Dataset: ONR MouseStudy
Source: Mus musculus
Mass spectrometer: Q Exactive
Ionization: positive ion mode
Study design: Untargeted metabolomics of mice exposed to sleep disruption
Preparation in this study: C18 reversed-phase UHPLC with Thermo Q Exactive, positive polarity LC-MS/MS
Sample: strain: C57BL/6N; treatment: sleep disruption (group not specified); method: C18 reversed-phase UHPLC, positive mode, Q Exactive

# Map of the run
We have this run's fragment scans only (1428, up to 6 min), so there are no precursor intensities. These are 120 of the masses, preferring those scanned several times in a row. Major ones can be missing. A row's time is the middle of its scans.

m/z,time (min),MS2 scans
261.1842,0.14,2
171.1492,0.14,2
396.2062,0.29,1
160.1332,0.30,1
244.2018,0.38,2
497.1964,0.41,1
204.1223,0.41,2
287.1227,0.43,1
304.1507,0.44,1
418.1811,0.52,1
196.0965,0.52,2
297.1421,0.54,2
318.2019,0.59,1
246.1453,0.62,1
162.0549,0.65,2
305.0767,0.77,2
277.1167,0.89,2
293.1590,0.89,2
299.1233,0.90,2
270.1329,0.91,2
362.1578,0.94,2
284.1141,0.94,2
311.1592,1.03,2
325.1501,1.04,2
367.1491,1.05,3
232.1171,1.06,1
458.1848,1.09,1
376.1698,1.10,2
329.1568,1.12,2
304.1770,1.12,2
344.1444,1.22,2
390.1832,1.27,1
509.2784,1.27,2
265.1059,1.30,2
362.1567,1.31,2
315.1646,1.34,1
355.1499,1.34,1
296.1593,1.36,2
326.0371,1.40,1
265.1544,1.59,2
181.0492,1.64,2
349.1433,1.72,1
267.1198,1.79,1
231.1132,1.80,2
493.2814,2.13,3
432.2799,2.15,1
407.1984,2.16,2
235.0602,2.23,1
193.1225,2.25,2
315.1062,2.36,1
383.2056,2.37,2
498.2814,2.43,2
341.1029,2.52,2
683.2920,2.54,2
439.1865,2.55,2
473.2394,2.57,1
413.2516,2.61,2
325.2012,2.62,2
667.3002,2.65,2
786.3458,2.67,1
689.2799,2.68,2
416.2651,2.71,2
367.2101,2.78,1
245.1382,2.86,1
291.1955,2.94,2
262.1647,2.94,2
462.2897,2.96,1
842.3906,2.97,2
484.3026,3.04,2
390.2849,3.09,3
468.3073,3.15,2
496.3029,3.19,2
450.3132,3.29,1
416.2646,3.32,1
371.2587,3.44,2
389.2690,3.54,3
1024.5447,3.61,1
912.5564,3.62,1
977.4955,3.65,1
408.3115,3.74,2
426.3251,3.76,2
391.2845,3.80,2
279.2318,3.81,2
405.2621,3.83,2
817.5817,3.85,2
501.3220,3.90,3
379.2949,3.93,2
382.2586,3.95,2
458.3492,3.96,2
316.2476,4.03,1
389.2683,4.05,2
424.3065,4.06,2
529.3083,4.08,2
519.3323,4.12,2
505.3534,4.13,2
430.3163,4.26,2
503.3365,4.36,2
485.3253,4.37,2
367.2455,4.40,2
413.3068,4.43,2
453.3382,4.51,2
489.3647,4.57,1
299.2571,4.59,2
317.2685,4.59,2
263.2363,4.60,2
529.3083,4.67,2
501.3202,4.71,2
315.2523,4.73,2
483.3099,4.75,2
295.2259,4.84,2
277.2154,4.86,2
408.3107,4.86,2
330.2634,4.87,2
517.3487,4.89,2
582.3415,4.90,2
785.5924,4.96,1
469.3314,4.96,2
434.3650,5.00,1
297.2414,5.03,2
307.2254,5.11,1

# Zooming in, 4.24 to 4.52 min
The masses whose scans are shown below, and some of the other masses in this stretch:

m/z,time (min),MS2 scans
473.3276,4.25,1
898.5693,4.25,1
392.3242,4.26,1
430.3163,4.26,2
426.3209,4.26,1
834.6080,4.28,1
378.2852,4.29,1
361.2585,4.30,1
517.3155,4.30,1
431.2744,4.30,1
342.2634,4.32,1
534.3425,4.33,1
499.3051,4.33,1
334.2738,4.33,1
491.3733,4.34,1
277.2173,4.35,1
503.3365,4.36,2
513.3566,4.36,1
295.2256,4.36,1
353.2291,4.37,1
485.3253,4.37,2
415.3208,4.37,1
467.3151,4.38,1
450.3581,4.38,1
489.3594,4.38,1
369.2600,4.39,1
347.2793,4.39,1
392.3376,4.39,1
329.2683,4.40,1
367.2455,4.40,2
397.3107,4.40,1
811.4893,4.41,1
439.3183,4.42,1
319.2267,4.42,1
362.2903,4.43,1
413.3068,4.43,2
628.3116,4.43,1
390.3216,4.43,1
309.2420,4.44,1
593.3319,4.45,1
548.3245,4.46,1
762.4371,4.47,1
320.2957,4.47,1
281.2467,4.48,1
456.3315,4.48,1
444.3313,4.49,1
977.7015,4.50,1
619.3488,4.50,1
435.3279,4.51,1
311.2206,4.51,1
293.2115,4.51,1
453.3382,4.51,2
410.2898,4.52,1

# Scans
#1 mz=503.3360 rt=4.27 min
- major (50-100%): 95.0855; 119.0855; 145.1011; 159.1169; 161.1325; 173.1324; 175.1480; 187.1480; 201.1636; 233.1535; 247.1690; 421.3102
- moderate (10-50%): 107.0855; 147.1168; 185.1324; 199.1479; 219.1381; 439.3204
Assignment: C30H46O6, [M+H]+: ilexgeninA or an isomer (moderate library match). C12(C)CCC3C(C)(CCC(O)C3(C)C(=O)O)C1CC=C1C3C(C(=O)O)(CCC(C)C3(C)O)CCC12C.
Peaks:
  439.3204 C29H43O3+ loss of CH2O2 + H2O
  421.3102 C29H41O2+
  247.1690 C16H23O2+
  219.1381 C14H19O2+
  201.1636 C15H21+
  199.1479 C15H19+
  187.1480 C14H19+
  185.1324 C14H17+
  175.1480 C13H19+
  173.1324 C13H17+
  161.1325 C12H17+
  159.1169 C12H15+
  147.1168 C11H15+
  145.1011 C11H13+
  119.0855 C9H11+
  107.0855 C8H11+
  95.0855 C7H11+

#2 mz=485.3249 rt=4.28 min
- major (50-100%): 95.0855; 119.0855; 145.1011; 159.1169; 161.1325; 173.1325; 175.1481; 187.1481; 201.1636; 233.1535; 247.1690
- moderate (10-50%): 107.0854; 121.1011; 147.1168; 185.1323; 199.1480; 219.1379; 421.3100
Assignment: Comes out with scan 1, and the two masses fit one molecule, C30H46O6, as [M+H]+ there and [M+H-H2O]+ here. The ion is then C30H45O5+.
Peaks:
  421.3100 C29H41O2+ loss of CH2O2 + H2O
  233.1535 C15H21O2+
  219.1379 C14H19O2+
  201.1636 C15H21+
  199.1480 C15H19+
  187.1481 C14H19+
  185.1323 C14H17+
  175.1481 C13H19+
  173.1325 C13H17+
  161.1325 C12H17+
  159.1169 C12H15+
  147.1168 C11H15+
  145.1011 C11H13+
  119.0855 C9H11+
  107.0854 C8H11+
  95.0855 C7H11+

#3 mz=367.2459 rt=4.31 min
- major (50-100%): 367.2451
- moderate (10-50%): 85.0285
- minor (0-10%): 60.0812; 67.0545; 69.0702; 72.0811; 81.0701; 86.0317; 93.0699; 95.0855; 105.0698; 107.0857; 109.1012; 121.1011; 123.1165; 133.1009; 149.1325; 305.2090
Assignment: C19H36NaO5+; most likely C19H36O5 as [M+Na]+. No structure assigned. Confidence 0.71.
Peaks:
  367.2451 precursor
  149.1325 C11H17+
  123.1165 C9H15+
  109.1012 C8H13+
  107.0857 C8H11+
  105.0698 C8H9+
  95.0855 C7H11+
  93.0699 C7H9+
  85.0285 C4H5O2+
  81.0701 C6H9+
  69.0702 C5H9+
  67.0545 C5H7+
Structure candidates for C19H36O5 [M+Na]+, most likely first:
  bempedoic acid, CC(C)(CCCCCC(O)CCCCCC(C)(C)C(=O)O)C(=O)O: 0.27
  other: 0.73

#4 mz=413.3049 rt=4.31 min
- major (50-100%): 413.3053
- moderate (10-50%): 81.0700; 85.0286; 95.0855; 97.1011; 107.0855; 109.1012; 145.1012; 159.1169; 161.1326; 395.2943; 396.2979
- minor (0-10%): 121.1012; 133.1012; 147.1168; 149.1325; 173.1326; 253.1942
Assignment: Composition C27H41O3+; not identified further. Confidence 1.00. Class: Steroids and steroid derivatives.
Peaks:
  413.3053 precursor
  395.2943 C27H39O2+ loss of H2O
  253.1942 C19H25+
  173.1326 C13H17+
  161.1326 C12H17+
  159.1169 C12H15+
  149.1325 C11H17+
  147.1168 C11H15+
  145.1012 C11H13+
  109.1012 C8H13+
  107.0855 C8H11+
  97.1011 C7H13+
  95.0855 C7H11+
  85.0286 C4H5O2+
  81.0700 C6H9+

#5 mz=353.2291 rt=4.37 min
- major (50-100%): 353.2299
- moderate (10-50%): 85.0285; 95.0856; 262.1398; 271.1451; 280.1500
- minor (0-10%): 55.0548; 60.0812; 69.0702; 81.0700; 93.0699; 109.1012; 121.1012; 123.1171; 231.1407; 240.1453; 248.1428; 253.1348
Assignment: C18H34NaO5+; most likely C18H34O5 as [M+Na]+. No structure assigned.

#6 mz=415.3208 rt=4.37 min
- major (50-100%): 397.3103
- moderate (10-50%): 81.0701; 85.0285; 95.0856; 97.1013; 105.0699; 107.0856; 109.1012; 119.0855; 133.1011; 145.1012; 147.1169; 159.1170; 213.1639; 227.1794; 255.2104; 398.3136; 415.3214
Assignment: Composition C27H43O3+; not identified further. Confidence 1.00. Class: Steroids and steroid derivatives.
Peaks:
  415.3214 precursor
  397.3103 C27H41O2+ loss of H2O
  255.2104 C19H27+
  227.1794 C17H23+
  213.1639 C16H21+
  159.1170 C12H15+
  147.1169 C11H15+
  145.1012 C11H13+
  119.0855 C9H11+
  109.1012 C8H13+
  107.0856 C8H11+
  105.0699 C8H9+
  97.1013 C7H13+
  95.0856 C7H11+
  85.0285 C4H5O2+
  81.0701 C6H9+

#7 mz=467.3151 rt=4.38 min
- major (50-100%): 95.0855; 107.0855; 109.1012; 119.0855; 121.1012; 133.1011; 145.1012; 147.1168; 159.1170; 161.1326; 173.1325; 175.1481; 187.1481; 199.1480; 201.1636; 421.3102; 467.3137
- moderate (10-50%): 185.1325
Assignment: Appears at about the same time as scan 1, and together they fit one molecule, C30H46O6, as [M+H]+ there and [M+H-2H2O]+ here. The ion is then C30H43O4+.
Peaks:
  467.3137 precursor
  421.3102 C29H41O2+ loss of CH2O2
  201.1636 C15H21+
  199.1480 C15H19+
  187.1481 C14H19+
  185.1325 C14H17+
  175.1481 C13H19+
  173.1325 C13H17+
  161.1326 C12H17+
  159.1170 C12H15+
  147.1168 C11H15+
  145.1012 C11H13+
  119.0855 C9H11+
  109.1012 C8H13+
  107.0855 C8H11+
  95.0855 C7H11+

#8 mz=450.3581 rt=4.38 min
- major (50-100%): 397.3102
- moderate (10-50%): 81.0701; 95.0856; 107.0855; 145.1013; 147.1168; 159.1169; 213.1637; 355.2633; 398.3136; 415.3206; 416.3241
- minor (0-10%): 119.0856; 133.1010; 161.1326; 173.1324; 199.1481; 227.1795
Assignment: C27H48NO4+; most likely C27H44O4 as [M+NH4]+. No structure assigned. Confidence 0.90. Class: Steroids and steroid derivatives.
Peaks:
  415.3206 C27H43O3+ loss of H2O + NH3
  397.3102 C27H41O2+ loss of 2 H2O + NH3
  355.2633 C24H35O2+
  227.1795 C17H23+
  213.1637 C16H21+
  199.1481 C15H19+
  173.1324 C13H17+
  161.1326 C12H17+
  159.1169 C12H15+
  147.1168 C11H15+
  145.1013 C11H13+
  119.0856 C9H11+
  107.0855 C8H11+
  95.0856 C7H11+
  81.0701 C6H9+
Structure candidates for C27H44O4 [M+NH4]+, most likely first:
  3beta,7alpha-Dihydroxy-5-cholestenoate, CC(CCCC(C)C1CCC2C3C(O)C=C4CC(O)CCC4(C)C3CCC12C)C(=O)O: 0.17
  CC(CCCC(C)C1CCC2C3=CCC4CC(O)CCC4(C)C3CC(O)C21C)C(=O)O (in silico): 0.03
  other: 0.80

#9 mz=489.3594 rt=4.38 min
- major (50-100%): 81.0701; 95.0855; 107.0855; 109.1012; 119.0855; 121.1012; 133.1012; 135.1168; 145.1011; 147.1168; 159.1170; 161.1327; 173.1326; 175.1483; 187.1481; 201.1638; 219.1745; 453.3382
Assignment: C30H49O5+; most likely C30H48O5 as [M+H]+. No structure assigned. Confidence 0.83.
Peaks:
  453.3382 C30H45O3+ loss of 2 H2O
  219.1745 C15H23O+
  201.1638 C15H21+
  187.1481 C14H19+
  175.1483 C13H19+
  173.1326 C13H17+
  161.1327 C12H17+
  159.1170 C12H15+
  147.1168 C11H15+
  145.1011 C11H13+
  135.1168 C10H15+
  119.0855 C9H11+
  109.1012 C8H13+
  107.0855 C8H11+
  95.0855 C7H11+
  81.0701 C6H9+

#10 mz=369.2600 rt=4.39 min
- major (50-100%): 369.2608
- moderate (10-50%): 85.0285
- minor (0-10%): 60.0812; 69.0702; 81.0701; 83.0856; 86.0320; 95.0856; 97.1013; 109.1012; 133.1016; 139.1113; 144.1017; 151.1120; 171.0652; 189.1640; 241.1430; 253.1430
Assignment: Tentative composition C19H38NaO5+. Confidence 0.54.
Peaks:
  369.2608 precursor
  241.1430 C11H22NaO4+
  189.1640 C14H21+
  139.1113 C9H15O+
  109.1012 C8H13+
  97.1013 C7H13+
  95.0856 C7H11+
  85.0285 C4H5O2+
  83.0856 C6H11+
  81.0701 C6H9+
  69.0702 C5H9+

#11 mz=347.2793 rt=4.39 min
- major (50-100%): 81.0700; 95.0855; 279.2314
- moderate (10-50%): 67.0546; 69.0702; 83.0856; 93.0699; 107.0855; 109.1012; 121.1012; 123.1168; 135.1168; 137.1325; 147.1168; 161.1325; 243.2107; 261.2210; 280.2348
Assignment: C19H39O5+; most likely C19H38O5 as [M+H]+. No structure assigned. Confidence 0.99. Class: Fatty Acyls.
Peaks:
  279.2314 C18H31O2+
  261.2210 C18H29O+
  243.2107 C18H27+
  161.1325 C12H17+
  147.1168 C11H15+
  137.1325 C10H17+
  135.1168 C10H15+
  123.1168 C9H15+
  109.1012 C8H13+
  107.0855 C8H11+
  95.0855 C7H11+
  93.0699 C7H9+
  83.0856 C6H11+
  81.0700 C6H9+
  69.0702 C5H9+
  67.0546 C5H7+
Structure candidates for C19H38O5 [M+H]+, most likely first:
  methyl 9,10,18-trihydroxyoctadecanoate, COC(=O)CCCCCCCC(O)C(O)CCCCCCCCO: 0.04
  9,18-dihydroxy-10-methoxyoctadecanoic acid, COC(CCCCCCCCO)C(O)CCCCCCCC(=O)O: 0.04
  10,18-dihydroxy-9-methoxyoctadecanoic acid, COC(CCCCCCCC(=O)O)C(O)CCCCCCCCO: 0.04
  other: 0.88

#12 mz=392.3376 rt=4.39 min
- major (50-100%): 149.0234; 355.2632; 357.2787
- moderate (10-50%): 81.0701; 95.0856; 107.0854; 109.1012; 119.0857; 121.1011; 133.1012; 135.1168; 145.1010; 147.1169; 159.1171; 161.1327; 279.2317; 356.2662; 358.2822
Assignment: Small ions: 161.1327 C12H17+, 159.1171 C12H15+, 147.1169 C11H15+, 145.1010 C11H13+, 135.1168 C10H15+, 119.0857 C9H11+, 109.1012 C8H13+, 107.0854 C8H11+, 95.0856 C7H11+, 81.0701 C6H9+.

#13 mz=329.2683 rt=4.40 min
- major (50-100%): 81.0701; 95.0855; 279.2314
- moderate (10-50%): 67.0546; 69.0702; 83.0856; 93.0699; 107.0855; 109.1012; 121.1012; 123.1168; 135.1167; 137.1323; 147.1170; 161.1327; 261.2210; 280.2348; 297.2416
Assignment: Elutes with scan 11, and together they fit one molecule, C19H38O5, as [M+H]+ there and [M+H-H2O]+ here. So this ion is probably C19H37O4+.
Peaks:
  279.2314 C18H31O2+
  261.2210 C18H29O+
  161.1327 C12H17+
  147.1170 C11H15+
  137.1323 C10H17+
  135.1167 C10H15+
  123.1168 C9H15+
  109.1012 C8H13+
  107.0855 C8H11+
  95.0855 C7H11+
  93.0699 C7H9+
  83.0856 C6H11+
  81.0701 C6H9+

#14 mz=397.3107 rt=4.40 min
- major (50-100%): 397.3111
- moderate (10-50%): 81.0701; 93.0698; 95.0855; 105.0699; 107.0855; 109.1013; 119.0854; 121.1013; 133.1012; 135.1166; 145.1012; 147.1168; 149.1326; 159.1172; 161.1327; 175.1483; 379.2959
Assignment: Comes out with scan 8, and the two masses fit one molecule, C27H44O4, as [M+NH4]+ there and [M+H-2H2O]+ here. That would make the ion C27H41O2+.
Peaks:
  397.3111 precursor
  175.1483 C13H19+
  161.1327 C12H17+
  159.1172 C12H15+
  149.1326 C11H17+
  147.1168 C11H15+
  145.1012 C11H13+
  135.1166 C10H15+
  119.0854 C9H11+
  109.1013 C8H13+
  107.0855 C8H11+
  105.0699 C8H9+
  95.0855 C7H11+
  93.0698 C7H9+
  81.0701 C6H9+

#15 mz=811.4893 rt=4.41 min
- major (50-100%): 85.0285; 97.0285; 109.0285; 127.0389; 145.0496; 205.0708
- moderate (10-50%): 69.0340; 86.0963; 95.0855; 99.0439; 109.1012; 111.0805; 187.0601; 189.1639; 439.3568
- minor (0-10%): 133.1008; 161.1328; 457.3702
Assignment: Small ions: 161.1328 C12H17+, 109.1012 C8H13+, 95.0855 C7H11+, 86.0963 C5H12N+, 85.0285 C4H5O2+.

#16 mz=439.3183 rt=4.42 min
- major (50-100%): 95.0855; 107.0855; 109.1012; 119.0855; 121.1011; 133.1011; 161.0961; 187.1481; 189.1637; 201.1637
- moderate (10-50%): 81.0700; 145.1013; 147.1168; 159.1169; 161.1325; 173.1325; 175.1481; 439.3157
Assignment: Composition C29H43O3+; not identified further. Confidence 1.00.
Peaks:
  439.3157 precursor
  201.1637 C15H21+
  189.1637 C14H21+
  187.1481 C14H19+
  175.1481 C13H19+
  173.1325 C13H17+
  161.1325 C12H17+
  161.0961 C11H13O+
  159.1169 C12H15+
  147.1168 C11H15+
  145.1013 C11H13+
  119.0855 C9H11+
  109.1012 C8H13+
  107.0855 C8H11+
  95.0855 C7H11+
  81.0700 C6H9+

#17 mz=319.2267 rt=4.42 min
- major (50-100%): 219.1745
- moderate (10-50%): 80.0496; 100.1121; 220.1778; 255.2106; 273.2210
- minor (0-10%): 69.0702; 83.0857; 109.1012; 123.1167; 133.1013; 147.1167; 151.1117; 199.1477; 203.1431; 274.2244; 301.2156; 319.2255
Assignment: C20H31O3+; most likely C20H30O3 as [M+H]+. No structure assigned. Confidence 0.82.
Peaks:
  319.2255 precursor
  301.2156 C20H29O2+ loss of H2O
  273.2210 C19H29O+ loss of CH2O2
  255.2106 C19H27+ loss of CH2O2 + H2O
  219.1745 C15H23O+
  151.1117 C10H15O+
  147.1167 C11H15+
  123.1167 C9H15+
  109.1012 C8H13+
  69.0702 C5H9+

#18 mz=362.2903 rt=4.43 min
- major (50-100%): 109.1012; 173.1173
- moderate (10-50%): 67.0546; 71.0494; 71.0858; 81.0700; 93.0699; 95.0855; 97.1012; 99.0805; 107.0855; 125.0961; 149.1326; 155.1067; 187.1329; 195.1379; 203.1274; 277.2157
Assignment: Comes out with scan 3, and together they fit one molecule, C19H36O5, as [M+Na]+ there and [M+NH4]+ here. So this ion is probably C19H40NO5+.
Peaks:
  277.2157 C18H29O2+
  203.1274 C10H19O4+
  195.1379 C12H19O2+
  187.1329 C10H19O3+
  173.1173 C9H17O3+
  155.1067 C9H15O2+
  149.1326 C11H17+
  125.0961 C8H13O+
  109.1012 C8H13+
  107.0855 C8H11+
  99.0805 C6H11O+
  97.1012 C7H13+
  95.0855 C7H11+
  93.0699 C7H9+
  81.0700 C6H9+
  71.0858 C5H11+
  71.0494 C4H7O+
  67.0546 C5H7+

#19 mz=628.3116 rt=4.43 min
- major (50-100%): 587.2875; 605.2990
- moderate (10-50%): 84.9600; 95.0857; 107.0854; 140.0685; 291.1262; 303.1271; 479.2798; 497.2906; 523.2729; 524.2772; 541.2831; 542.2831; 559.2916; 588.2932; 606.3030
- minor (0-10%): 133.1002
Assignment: Tentative composition C33H43N5NaO6+. Another ion of the same compound would help confirm this. Confidence 0.63.
Peaks:
  542.2831 C30H39N4NaO4+•
  541.2831 C32H37N4O4+
  523.2729 C32H35N4O3+
  303.1271 C9H20N4NaO6+
  140.0685 C5H11NNaO2+
  107.0854 C8H11+
  95.0857 C7H11+

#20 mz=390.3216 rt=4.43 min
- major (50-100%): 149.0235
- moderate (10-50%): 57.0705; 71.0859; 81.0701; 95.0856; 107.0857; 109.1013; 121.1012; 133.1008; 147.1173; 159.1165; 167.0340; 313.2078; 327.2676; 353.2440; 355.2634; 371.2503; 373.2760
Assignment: Composition C21H44NO5+; not identified further. A better scan would help confirm this.

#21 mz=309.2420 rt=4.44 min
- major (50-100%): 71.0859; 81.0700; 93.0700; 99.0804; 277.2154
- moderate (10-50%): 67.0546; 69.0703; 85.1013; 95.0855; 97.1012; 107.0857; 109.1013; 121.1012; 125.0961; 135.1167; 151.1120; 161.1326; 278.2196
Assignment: Probably FA 18:3;O methyl ester, C19H32O3, as [M+H]+. Confidence 0.73.
Peaks:
  277.2154 C18H29O2+ loss of CH4O
  161.1326 C12H17+
  151.1120 C10H15O+
  135.1167 C10H15+
  125.0961 C8H13O+
  109.1013 C8H13+
  107.0857 C8H11+
  99.0804 C6H11O+
  97.1012 C7H13+
  95.0855 C7H11+
  93.0700 C7H9+
  85.1013 C6H13+
  81.0700 C6H9+
  71.0859 C5H11+
  69.0703 C5H9+
  67.0546 C5H7+

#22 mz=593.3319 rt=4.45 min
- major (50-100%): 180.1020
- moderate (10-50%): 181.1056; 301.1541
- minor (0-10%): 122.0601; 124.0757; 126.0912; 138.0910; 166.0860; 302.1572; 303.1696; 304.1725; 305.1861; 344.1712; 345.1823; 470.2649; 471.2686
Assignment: C33H45N4O6+; most likely C33H44N4O6 as [M+H]+. No structure assigned. Confidence 0.99. Class: Tetrapyrroles and derivatives.
Peaks:
  470.2649 C26H36N3O5+
  303.1696 C17H23N2O3+
  301.1541 C17H21N2O3+
  180.1020 C10H14NO2+
  122.0601 C7H8NO+
Structure candidates for C33H44N4O6 [M+H]+, most likely first:
  Urobilinogen, CCC1=C(C)C(Cc2[nH]c(Cc3[nH]c(CC4NC(=O)C(C)=C4CC)c(C)c3CCC(=O)O)c(CCC(=O)O)c2C)NC1=O: 0.50
  other: 0.50

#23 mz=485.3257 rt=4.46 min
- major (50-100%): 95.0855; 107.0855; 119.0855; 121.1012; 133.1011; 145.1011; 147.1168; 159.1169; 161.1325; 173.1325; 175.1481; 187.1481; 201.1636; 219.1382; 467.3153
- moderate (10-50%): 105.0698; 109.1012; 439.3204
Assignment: Elutes with scan 1, and together they fit one molecule, C30H46O6, as [M+H]+ there and [M+H-H2O]+ here. That would make the ion C30H45O5+.
Peaks:
  467.3153 C30H43O4+ loss of H2O
  439.3204 C29H43O3+ loss of CH2O2
  219.1382 C14H19O2+
  201.1636 C15H21+
  187.1481 C14H19+
  175.1481 C13H19+
  173.1325 C13H17+
  161.1325 C12H17+
  159.1169 C12H15+
  147.1168 C11H15+
  145.1011 C11H13+
  119.0855 C9H11+
  109.1012 C8H13+
  107.0855 C8H11+
  105.0698 C8H9+
  95.0855 C7H11+

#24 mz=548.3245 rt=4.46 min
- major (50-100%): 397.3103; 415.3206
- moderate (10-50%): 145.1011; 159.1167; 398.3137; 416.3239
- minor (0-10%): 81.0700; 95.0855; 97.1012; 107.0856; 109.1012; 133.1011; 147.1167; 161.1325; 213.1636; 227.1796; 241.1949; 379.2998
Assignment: C27H50NO8S+; most likely C27H46O8S as [M+NH4]+. No structure assigned.

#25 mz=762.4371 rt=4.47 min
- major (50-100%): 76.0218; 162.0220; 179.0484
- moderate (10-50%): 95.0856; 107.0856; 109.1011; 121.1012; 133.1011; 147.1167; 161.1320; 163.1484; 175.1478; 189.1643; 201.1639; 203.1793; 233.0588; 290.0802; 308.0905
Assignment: Tentative composition C40H64N3O9S+. Confidence 0.54.
Peaks:
  203.1793 C15H23+
  201.1639 C15H21+
  189.1643 C14H21+
  175.1478 C13H19+
  163.1484 C12H19+
  162.0220 C5H8NO3S+
  161.1320 C12H17+
  147.1167 C11H15+
  109.1011 C8H13+
  107.0856 C8H11+
  95.0856 C7H11+
  76.0218 C2H6NS+

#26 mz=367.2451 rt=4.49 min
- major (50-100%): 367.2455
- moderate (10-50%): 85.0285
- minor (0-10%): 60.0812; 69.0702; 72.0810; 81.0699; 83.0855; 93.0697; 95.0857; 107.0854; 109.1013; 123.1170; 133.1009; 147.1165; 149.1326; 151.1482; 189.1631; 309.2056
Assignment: C19H36NaO5+; most likely C19H36O5 as [M+Na]+. No structure assigned. Confidence 0.72.
Peaks:
  367.2455 precursor
  189.1631 C14H21+
  151.1482 C11H19+
  147.1165 C11H15+
  123.1170 C9H15+
  109.1013 C8H13+
  107.0854 C8H11+
  95.0857 C7H11+
  85.0285 C4H5O2+
  83.0855 C6H11+
  81.0699 C6H9+
  69.0702 C5H9+
Structure candidates for C19H36O5 [M+Na]+, most likely first:
  bempedoic acid, CC(C)(CCCCCC(O)CCCCCC(C)(C)C(=O)O)C(=O)O: 0.28
  other: 0.72

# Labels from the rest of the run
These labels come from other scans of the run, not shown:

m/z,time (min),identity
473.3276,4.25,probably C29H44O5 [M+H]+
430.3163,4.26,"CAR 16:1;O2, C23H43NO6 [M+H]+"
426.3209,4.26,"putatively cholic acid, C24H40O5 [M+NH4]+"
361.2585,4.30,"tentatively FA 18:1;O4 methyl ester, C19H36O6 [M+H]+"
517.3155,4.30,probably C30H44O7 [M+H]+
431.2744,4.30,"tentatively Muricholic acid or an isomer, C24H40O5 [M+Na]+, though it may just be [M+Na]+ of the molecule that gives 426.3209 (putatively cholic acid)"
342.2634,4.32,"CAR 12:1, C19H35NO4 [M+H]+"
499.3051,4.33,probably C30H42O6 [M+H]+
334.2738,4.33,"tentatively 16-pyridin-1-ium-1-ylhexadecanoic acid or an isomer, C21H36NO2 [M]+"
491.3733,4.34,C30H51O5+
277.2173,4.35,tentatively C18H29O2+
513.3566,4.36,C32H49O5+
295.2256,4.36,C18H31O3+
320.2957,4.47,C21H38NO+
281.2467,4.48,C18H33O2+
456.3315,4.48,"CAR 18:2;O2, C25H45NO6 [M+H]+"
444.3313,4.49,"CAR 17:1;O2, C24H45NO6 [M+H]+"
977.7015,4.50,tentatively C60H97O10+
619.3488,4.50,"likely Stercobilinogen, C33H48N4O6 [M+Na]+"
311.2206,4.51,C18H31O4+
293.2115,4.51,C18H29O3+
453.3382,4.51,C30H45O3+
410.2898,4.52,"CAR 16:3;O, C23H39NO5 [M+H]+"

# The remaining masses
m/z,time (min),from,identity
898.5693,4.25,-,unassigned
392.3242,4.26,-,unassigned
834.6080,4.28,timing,probably [2M+NH4]+ of the molecule that gives 426.3209 (putatively cholic acid)
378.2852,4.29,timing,probably [M+NH4]+ of the molecule that gives 361.2585 (tentatively FA 18:1;O4 methyl ester)
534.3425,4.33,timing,probably [M+NH4]+ of the molecule that gives 517.3155 (C30H44O7)
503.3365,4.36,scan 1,"tentatively ilexgeninA or an isomer, C30H46O6 [M+H]+"
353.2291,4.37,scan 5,probably C18H34O5 [M+Na]+
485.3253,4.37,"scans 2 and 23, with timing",probably [M+H-H2O]+ of the molecule that gives 503.3365 (tentatively ilexgeninA or an isomer)
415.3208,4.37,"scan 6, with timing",probably [M+H-H2O]+ of the molecule that gives 450.3581 (C27H44O4)
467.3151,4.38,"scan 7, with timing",probably [M+H-2H2O]+ of the molecule that gives 503.3365 (tentatively ilexgeninA or an isomer)
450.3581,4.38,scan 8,probably C27H44O4 [M+NH4]+
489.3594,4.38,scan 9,probably C30H48O5 [M+H]+
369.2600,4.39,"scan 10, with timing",probably [M+Na]+ of the molecule that gives 347.2793 (C19H38O5)
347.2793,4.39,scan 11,probably C19H38O5 [M+H]+
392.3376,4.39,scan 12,unassigned
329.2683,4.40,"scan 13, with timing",probably [M+H-H2O]+ of the molecule that gives 347.2793 (C19H38O5)
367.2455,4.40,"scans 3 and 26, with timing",probably [M+Na]+ of the molecule that gives 362.2903 (C19H36O5)
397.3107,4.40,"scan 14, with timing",probably [M+H-2H2O]+ of the molecule that gives 450.3581 (C27H44O4)
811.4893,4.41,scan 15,unassigned
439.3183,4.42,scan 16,C29H43O3+
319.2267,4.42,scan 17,probably C20H30O3 [M+H]+
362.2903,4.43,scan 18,probably C19H36O5 [M+NH4]+
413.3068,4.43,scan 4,C27H41O3+
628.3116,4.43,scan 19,tentatively C33H43N5NaO6+
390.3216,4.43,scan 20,probably C21H44NO5+
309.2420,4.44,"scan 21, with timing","likely FA 18:3;O methyl ester, C19H32O3 [M+H]+, though it may just be [M+H-2H2O]+ of the molecule that gives 362.2903 (C19H36O5)"
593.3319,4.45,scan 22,probably C33H44N4O6 [M+H]+
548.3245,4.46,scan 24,probably C27H46O8S [M+NH4]+
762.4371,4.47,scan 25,tentatively C40H64N3O9S+
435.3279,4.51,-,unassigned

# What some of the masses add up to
- At 4.26 min, 2 masses probably come from one molecule, putatively cholic acid (C24H40O5): 426.3209 [M+NH4]+ and 834.6080 [2M+NH4]+.
- At 4.30 min, 2 masses probably come from one molecule, tentatively FA 18:1;O4 methyl ester (C19H36O6): 361.2585 [M+H]+ and 378.2852 [M+NH4]+.
- At 4.30 min, 2 masses probably come from one molecule, C30H44O7: 517.3155 [M+H]+ and 534.3425 [M+NH4]+.
- At 4.36 min, 3 masses probably come from one molecule, tentatively ilexgeninA or an isomer (C30H46O6): 503.3365 [M+H]+, 485.3253 [M+H-H2O]+ and 467.3151 [M+H-2H2O]+.
- At 4.38 min, 3 masses probably come from one molecule, C27H44O4: 450.3581 [M+NH4]+, 415.3208 [M+H-H2O]+ and 397.3107 [M+H-2H2O]+.
- At 4.39 min, 3 masses probably come from one molecule, C19H38O5: 347.2793 [M+H]+, 369.2600 [M+Na]+ and 329.2683 [M+H-H2O]+.
- At 4.43 min, 2 masses probably come from one molecule, C19H36O5: 362.2903 [M+NH4]+ and 367.2455 [M+Na]+.